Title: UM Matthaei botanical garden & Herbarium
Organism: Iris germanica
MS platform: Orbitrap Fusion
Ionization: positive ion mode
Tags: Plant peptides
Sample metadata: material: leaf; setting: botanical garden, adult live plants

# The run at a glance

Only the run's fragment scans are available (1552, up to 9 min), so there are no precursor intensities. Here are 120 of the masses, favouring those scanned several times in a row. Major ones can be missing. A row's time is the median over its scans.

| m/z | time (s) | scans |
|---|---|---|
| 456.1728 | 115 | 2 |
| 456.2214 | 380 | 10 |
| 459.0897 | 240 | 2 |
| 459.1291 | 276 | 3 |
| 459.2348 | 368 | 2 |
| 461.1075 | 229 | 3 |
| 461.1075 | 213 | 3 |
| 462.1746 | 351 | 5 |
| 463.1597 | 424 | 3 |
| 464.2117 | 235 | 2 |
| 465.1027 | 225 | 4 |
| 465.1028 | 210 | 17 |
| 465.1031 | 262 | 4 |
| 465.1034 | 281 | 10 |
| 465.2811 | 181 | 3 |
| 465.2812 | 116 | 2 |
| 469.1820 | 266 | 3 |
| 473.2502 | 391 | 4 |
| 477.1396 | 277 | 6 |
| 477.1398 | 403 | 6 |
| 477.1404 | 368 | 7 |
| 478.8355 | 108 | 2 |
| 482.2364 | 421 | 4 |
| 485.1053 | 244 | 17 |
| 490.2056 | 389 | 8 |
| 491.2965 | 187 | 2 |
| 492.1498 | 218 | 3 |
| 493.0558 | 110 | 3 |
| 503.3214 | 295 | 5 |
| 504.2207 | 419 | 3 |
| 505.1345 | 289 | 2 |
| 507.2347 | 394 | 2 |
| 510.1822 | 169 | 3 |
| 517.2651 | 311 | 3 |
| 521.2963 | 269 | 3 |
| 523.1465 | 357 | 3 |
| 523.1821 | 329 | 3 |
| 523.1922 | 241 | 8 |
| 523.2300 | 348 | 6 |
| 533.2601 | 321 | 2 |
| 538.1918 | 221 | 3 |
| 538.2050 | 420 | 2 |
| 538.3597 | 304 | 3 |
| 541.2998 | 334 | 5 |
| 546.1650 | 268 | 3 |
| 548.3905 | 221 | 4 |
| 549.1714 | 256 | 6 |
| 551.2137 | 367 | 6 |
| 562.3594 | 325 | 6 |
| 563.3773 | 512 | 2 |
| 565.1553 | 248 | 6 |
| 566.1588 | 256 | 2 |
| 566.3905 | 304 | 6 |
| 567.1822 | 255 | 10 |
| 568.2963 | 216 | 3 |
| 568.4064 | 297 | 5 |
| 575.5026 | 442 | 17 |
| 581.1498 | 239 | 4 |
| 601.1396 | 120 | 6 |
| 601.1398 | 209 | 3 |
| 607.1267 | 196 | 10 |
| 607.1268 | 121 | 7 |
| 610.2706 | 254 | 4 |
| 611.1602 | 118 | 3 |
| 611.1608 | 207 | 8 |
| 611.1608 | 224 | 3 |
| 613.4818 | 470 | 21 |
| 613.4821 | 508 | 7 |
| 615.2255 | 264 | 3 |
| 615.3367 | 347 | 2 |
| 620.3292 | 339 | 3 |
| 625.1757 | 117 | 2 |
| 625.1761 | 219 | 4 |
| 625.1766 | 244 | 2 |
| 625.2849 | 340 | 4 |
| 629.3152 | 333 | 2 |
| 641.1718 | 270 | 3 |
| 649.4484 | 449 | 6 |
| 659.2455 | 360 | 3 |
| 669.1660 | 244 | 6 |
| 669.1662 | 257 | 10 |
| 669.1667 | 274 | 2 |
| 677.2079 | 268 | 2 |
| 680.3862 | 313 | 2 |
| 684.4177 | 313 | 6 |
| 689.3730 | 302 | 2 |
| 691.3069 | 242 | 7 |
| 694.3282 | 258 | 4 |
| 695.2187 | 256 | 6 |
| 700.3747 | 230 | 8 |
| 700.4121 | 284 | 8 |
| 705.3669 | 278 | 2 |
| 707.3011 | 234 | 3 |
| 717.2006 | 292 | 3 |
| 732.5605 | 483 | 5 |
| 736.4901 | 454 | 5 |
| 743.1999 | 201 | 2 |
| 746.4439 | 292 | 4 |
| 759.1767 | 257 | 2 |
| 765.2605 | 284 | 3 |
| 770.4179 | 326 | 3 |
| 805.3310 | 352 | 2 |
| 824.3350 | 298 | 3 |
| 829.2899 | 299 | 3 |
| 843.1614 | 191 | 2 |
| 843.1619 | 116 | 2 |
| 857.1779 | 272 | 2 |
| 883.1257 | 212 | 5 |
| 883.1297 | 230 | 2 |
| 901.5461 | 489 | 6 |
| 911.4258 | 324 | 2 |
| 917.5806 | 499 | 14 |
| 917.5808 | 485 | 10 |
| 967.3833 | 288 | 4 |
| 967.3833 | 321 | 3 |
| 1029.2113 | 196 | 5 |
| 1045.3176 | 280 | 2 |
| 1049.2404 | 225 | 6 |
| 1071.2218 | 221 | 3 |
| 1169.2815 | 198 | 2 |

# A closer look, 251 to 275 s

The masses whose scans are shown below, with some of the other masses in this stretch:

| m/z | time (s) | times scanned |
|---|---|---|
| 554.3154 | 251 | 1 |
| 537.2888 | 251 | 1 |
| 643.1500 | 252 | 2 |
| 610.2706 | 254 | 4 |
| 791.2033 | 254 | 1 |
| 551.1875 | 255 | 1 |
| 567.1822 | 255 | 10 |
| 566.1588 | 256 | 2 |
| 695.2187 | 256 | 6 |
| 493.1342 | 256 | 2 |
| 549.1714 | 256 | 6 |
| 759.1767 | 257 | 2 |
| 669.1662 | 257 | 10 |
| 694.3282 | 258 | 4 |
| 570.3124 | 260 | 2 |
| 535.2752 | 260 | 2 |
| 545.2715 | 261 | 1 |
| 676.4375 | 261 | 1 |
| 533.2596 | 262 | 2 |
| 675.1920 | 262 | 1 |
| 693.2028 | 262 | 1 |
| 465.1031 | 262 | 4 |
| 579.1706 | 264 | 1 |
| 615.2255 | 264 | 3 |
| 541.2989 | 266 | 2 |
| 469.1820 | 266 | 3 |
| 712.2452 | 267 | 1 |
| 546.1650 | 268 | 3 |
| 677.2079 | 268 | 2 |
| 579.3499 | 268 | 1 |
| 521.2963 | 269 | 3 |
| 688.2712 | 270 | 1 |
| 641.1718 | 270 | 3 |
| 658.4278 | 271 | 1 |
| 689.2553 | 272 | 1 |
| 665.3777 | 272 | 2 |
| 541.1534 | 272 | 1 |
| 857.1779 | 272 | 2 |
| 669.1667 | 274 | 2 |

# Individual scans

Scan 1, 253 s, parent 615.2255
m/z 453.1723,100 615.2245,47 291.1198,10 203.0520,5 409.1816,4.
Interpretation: Likely formula C26H40O15 ([M+Na]+, ion C26H40NaO15+).
Assigned peaks:
  203.0520 = C6H12NaO6+
  291.1198 = C14H20NaO5+
  409.1816 = C19H30NaO8+
  453.1723 = C20H30NaO10+
  615.2245 = precursor

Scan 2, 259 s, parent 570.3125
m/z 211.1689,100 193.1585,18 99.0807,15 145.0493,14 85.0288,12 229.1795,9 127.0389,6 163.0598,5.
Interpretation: Level 3: related to the [M+NH4]+ ion of a known compound, CC1CCC2(O1)C(C)(C)CC(OC1OC(COC3OCC(O)(CO)C3O)C(O)C(O)C1O)CC2(C)O, with +CH2O (+30.0106 Da). So [M+NH4]+ of C25H44O13. Treat the relationship as a lead only.
Assigned peaks:
  85.0288 = C4H5O2+
  99.0807 = C6H11O+
  127.0389 = C6H7O3+
  145.0493 = C6H9O4+
  163.0598 = C6H11O5+
  193.1585 = C13H21O+
  211.1689 = C13H23O2+
  229.1795 = C13H25O3+

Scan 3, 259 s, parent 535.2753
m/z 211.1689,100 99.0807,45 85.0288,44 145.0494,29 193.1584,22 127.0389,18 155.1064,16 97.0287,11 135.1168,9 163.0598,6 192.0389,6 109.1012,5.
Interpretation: Comes out with scan 2, and the two masses fit one molecule, C25H44O13, as [M+NH4]+ there and [M+H-H2O]+ here. So this ion is probably C25H43O12+.
Assigned peaks:
  85.0288 = C4H5O2+
  97.0287 = C5H5O2+
  99.0807 = C6H11O+
  109.1012 = C8H13+
  127.0389 = C6H7O3+
  135.1168 = C10H15+
  145.0494 = C6H9O4+
  155.1064 = C9H15O2+
  163.0598 = C6H11O5+
  193.1584 = C13H21O+
  211.1689 = C13H23O2+

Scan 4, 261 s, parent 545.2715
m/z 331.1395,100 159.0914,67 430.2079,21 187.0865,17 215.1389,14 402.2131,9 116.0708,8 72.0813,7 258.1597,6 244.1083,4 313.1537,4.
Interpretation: Fragments with one fitting formula: 159.0914 C10H11N2+, 116.0708 C5H10NO2+, 72.0813 C4H10N+.

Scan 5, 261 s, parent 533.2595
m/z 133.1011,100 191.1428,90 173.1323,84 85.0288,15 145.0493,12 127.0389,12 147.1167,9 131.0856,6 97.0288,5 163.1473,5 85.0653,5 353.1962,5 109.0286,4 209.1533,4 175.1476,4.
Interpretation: Likely formula C25H40O12 ([M+H]+, ion C25H41O12+). Likely class: Fatty Acyls.
Possible structures for C25H40O12 [M+H]+ (probability):
  CC1=CC(=O)CC(C)(C)C1C=CC(C)OC1OC(CO)C(O)C(O)C1OC1OC(CO)C(O)C(O)C1O (0.11)
  CC1=CC(=O)CC(C)(C)C1C=CC(C)OC1OC(COC2OC(CO)C(O)C(O)C2O)C(O)C(O)C1O (0.11)
  other (0.78)
Assigned peaks:
  85.0288 = C4H5O2+
  85.0653 = C5H9O+
  97.0288 = C5H5O2+
  109.0286 = C6H5O2+
  127.0389 = C6H7O3+
  131.0856 = C10H11+
  133.1011 = C10H13+
  145.0493 = C6H9O4+
  147.1167 = C11H15+
  163.1473 = C12H19+
  173.1323 = C13H17+
  175.1476 = C13H19+
  191.1428 = C13H19O+
  209.1533 = C13H21O2+
  353.1962 = C19H29O6+

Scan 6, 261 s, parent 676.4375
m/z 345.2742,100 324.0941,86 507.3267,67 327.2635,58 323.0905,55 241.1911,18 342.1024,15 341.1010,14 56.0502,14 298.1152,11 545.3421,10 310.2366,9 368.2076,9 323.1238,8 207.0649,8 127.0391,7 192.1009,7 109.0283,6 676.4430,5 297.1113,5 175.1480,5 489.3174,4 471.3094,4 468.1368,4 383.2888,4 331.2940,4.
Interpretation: Fragments with one fitting formula: 127.0391 C6H7O3+, 56.0502 C3H6N+.

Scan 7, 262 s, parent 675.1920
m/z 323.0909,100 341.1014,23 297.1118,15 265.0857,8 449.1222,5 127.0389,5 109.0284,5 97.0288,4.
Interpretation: Tentative composition C32H35O16+.
Assigned peaks:
  97.0288 = C5H5O2+
  109.0284 = C6H5O2+
  127.0389 = C6H7O3+
  265.0857 = C17H13O3+
  297.1118 = C18H17O4+
  323.0909 = C19H15O5+
  341.1014 = C19H17O6+
  449.1222 = C25H21O8+

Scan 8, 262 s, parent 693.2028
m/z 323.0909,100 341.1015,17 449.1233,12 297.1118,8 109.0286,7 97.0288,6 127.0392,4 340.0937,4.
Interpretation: Tentative composition C32H37O17+.
Assigned peaks:
  97.0288 = C5H5O2+
  109.0286 = C6H5O2+
  127.0392 = C6H7O3+
  297.1118 = C18H17O4+
  323.0909 = C19H15O5+
  341.1015 = C19H17O6+
  449.1233 = C25H21O8+

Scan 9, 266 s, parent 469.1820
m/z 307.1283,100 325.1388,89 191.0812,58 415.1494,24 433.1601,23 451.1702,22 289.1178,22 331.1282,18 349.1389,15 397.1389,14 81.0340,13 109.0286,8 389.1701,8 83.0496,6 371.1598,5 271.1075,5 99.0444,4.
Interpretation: Tentative composition C21H29N2O10+.
Assigned peaks:
  81.0340 = C5H5O+
  83.0496 = C5H7O+
  99.0444 = C5H7O2+
  109.0286 = C6H5O2+
  191.0812 = C10H11N2O2+
  271.1075 = C15H15N2O3+
  289.1178 = C15H17N2O4+
  307.1283 = C15H19N2O5+
  325.1388 = C15H21N2O6+
  331.1282 = C17H19N2O5+
  349.1389 = C17H21N2O6+
  371.1598 = C20H23N2O5+
  389.1701 = C20H25N2O6+ loss of CH4O4
  397.1389 = C21H21N2O6+
  415.1494 = C21H23N2O7+ loss of 3 H2O
  433.1601 = C21H25N2O8+ loss of 2 H2O
  451.1702 = C21H27N2O9+ loss of H2O

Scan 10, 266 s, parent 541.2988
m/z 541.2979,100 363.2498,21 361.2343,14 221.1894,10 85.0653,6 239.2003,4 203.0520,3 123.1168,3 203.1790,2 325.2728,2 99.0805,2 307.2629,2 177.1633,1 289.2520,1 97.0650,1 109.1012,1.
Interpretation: Likely formula C26H46O10 ([M+Na]+, ion C26H46NaO10+). A better scan would help confirm this.
Assigned peaks:
  85.0653 = C5H9O+
  97.0650 = C6H9O+
  99.0805 = C6H11O+
  109.1012 = C8H13+
  123.1168 = C9H15+
  177.1633 = C13H21+
  203.0520 = C6H12NaO6+
  203.1790 = C15H23+
  221.1894 = C15H25O+
  239.2003 = C15H27O2+
  307.2629 = C20H35O2+
  361.2343 = C20H34NaO4+
  363.2498 = C20H36NaO4+
  541.2979 = precursor

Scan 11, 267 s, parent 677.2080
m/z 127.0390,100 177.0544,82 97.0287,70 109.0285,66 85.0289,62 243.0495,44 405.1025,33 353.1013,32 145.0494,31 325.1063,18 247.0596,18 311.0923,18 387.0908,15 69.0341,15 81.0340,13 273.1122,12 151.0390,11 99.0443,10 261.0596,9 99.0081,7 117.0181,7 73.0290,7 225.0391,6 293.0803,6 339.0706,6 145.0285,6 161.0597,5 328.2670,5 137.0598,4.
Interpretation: Tentative composition C32H37O16+.
Assigned peaks:
  69.0341 = C4H5O+
  73.0290 = C3H5O2+
  81.0340 = C5H5O+
  85.0289 = C4H5O2+
  97.0287 = C5H5O2+
  99.0081 = C4H3O3+
  99.0443 = C5H7O2+
  109.0285 = C6H5O2+
  117.0181 = C4H5O4+
  127.0390 = C6H7O3+
  137.0598 = C8H9O2+
  145.0285 = C9H5O2+
  145.0494 = C6H9O4+
  151.0390 = C8H7O3+
  161.0597 = C10H9O2+
  177.0544 = C10H9O3+
  225.0391 = C10H9O6+
  243.0495 = C10H11O7+
  247.0596 = C13H11O5+
  261.0596 = C10H13O8+
  273.1122 = C16H17O4+
  293.0803 = C18H13O4+
  311.0923 = C18H15O5+
  325.1063 = C19H17O5+
  339.0706 = C15H15O9+
  353.1013 = C20H17O6+
  387.0908 = C16H19O11+
  405.1025 = C16H21O12+

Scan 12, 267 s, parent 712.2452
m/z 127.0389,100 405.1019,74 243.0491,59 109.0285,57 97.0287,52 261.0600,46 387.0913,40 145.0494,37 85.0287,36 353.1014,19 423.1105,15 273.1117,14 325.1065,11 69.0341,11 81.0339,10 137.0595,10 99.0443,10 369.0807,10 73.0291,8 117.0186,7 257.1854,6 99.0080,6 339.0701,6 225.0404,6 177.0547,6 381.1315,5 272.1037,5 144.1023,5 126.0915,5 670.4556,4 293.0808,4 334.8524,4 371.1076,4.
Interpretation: Likely formula C32H38O17 ([M+NH4]+, ion C32H42NO17+).
Assigned peaks:
  69.0341 = C4H5O+
  73.0291 = C3H5O2+
  81.0339 = C5H5O+
  85.0287 = C4H5O2+
  97.0287 = C5H5O2+
  99.0080 = C4H3O3+
  99.0443 = C5H7O2+
  109.0285 = C6H5O2+
  117.0186 = C4H5O4+
  127.0389 = C6H7O3+
  137.0595 = C8H9O2+
  145.0494 = C6H9O4+
  177.0547 = C10H9O3+
  225.0404 = C10H9O6+
  243.0491 = C10H11O7+
  261.0600 = C10H13O8+
  273.1117 = C16H17O4+
  293.0808 = C18H13O4+
  325.1065 = C19H17O5+
  339.0701 = C15H15O9+
  353.1014 = C20H17O6+
  369.0807 = C16H17O10+
  371.1076 = C27H15O2+
  387.0913 = C16H19O11+
  405.1019 = C16H21O12+

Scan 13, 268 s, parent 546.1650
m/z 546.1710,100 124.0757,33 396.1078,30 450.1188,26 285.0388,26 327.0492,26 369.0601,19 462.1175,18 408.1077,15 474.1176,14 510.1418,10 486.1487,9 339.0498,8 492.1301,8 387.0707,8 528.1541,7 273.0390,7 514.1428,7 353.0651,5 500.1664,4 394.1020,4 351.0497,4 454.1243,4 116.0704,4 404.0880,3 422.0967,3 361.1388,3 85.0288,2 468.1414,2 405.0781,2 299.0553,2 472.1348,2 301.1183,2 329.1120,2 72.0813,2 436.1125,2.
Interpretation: Losses from the precursor: H2O to 528.1541. Fragments with one fitting formula: 116.0704 C5H10NO2+, 85.0288 C4H5O2+, 72.0813 C4H10N+.

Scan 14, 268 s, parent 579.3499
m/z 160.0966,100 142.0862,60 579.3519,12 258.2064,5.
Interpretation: Ranked ion formulas (unconfirmed): C27H51N2O11+ 0.17.

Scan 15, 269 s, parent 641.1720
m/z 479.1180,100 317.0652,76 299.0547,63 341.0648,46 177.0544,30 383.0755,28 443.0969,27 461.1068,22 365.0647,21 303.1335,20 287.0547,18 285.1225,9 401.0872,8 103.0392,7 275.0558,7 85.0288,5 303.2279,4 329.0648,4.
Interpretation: Likely formula C28H32O17 ([M+H]+, ion C28H33O17+). Likely class: Benzopyrans.
Assigned peaks:
  85.0288 = C4H5O2+
  103.0392 = C4H7O3+
  177.0544 = C10H9O3+
  275.0558 = C14H11O6+
  287.0547 = C15H11O6+
  299.0547 = C16H11O6+
  317.0652 = C16H13O7+
  329.0648 = C17H13O7+
  341.0648 = C18H13O7+
  383.0755 = C20H15O8+
  401.0872 = C20H17O9+
  443.0969 = C22H19O10+
  461.1068 = C22H21O11+
  479.1180 = C22H23O12+

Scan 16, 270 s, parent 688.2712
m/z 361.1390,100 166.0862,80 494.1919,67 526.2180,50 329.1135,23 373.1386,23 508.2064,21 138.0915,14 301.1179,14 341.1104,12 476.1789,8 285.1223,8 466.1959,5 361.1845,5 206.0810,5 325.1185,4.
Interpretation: Tentative composition C33H42N3O13+.
Assigned peaks:
  138.0915 = C8H12NO+
  166.0862 = C9H12NO2+
  206.0810 = C11H12NO3+
  285.1223 = C16H17N2O3+
  301.1179 = C16H17N2O4+
  325.1185 = C18H17N2O4+
  329.1135 = C17H17N2O5+
  341.1104 = C15H19NO8+•
  361.1390 = C18H21N2O6+
  373.1386 = C19H21N2O6+
  466.1959 = C25H28N3O6+
  494.1919 = C26H28N3O7+
  508.2064 = C27H30N3O7+
  526.2180 = C27H32N3O8+

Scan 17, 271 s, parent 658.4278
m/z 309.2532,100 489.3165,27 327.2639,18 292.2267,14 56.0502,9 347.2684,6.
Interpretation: Fragments with one fitting formula: 56.0502 C3H6N+. Ranked ion formulas (unconfirmed): C33H60N3O10+ 0.34.

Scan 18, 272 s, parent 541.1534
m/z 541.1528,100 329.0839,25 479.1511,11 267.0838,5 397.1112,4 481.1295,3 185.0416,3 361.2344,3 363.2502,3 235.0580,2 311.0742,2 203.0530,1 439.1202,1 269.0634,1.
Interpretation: Likely formula C22H30O14 ([M+Na]+, ion C22H30NaO14+).
Possible structures for C22H30O14 [M+Na]+ (probability):
  COC(=O)c1cc(OC)c(OC2OC(COC(=O)CC(C)(O)CC(=O)O)C(O)C(O)C2O)c(OC)c1 (0.49)
  other (0.51)
Assigned peaks:
  185.0416 = C6H10NaO5+
  203.0530 = C6H12NaO6+
  235.0580 = C10H12NaO5+
  267.0838 = C11H16NaO6+
  269.0634 = C10H14NaO7+
  311.0742 = C12H16NaO8+
  329.0839 = C12H18NaO9+
  397.1112 = C16H22NaO10+
  439.1202 = C18H24NaO11+
  479.1511 = C21H28NaO11+ loss of CH2O3
  541.1528 = precursor

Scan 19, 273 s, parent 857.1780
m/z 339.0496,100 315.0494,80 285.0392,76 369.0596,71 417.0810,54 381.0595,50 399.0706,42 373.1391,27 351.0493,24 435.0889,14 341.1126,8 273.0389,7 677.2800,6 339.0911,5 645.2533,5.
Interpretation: Tentative composition C37H38NaO22+. Another ion of the same compound would help confirm this.
Assigned peaks:
  273.0389 = C14H9O6+
  285.0392 = C15H9O6+

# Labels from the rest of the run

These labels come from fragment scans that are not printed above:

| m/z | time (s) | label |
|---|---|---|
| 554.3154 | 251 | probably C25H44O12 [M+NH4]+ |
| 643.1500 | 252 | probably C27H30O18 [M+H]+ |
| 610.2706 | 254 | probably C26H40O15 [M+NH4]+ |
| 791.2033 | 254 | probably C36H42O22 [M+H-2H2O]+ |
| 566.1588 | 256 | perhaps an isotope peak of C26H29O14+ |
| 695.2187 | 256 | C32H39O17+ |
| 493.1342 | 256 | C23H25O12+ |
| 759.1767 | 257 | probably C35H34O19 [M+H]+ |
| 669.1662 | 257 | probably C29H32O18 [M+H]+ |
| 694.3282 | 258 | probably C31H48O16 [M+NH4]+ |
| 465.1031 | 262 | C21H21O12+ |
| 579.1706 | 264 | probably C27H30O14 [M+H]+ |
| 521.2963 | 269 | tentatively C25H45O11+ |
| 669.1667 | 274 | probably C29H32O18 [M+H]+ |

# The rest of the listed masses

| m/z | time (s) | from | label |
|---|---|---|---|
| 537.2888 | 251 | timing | probably [M+H]+ of the molecule that gives 554.3154 (C25H44O12) |
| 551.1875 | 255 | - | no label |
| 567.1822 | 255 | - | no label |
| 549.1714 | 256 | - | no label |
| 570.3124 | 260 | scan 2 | probably C25H44O13 [M+NH4]+ |
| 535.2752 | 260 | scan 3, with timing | probably [M+H-H2O]+ of the molecule that gives 570.3124 (C25H44O13) |
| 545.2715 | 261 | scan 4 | no label |
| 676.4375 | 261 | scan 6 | no label |
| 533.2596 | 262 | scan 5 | probably C25H40O12 [M+H]+ |
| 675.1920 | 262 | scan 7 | tentatively C32H35O16+ |
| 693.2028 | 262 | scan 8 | tentatively C32H37O17+ |
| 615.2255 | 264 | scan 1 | probably C26H40O15 [M+Na]+ |
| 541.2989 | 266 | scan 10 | probably C26H46O10 [M+Na]+ |
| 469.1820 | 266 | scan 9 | tentatively C21H29N2O10+ |
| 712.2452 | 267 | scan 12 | probably C32H38O17 [M+NH4]+ |
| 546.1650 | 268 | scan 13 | no label |
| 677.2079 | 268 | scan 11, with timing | probably [M+H-H2O]+ of the molecule that gives 712.2452 (C32H38O17) |
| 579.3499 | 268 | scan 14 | no label |
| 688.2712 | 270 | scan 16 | tentatively C33H42N3O13+ |
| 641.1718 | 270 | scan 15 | probably C28H32O17 [M+H]+ |
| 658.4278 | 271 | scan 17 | no label |
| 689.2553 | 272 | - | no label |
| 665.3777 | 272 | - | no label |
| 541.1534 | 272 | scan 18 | probably C22H30O14 [M+Na]+ |
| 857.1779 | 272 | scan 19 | tentatively C37H38NaO22+ |

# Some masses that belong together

- At 251 s, 2 masses probably come from one molecule, C25H44O12: 554.3154 [M+NH4]+ and 537.2888 [M+H]+.
- At 260 s, 2 masses probably come from one molecule, C25H44O13: 570.3124 [M+NH4]+ and 535.2752 [M+H-H2O]+.
- At 267 s, 2 masses probably come from one molecule, C32H38O17: 712.2452 [M+NH4]+ and 677.2079 [M+H-H2O]+.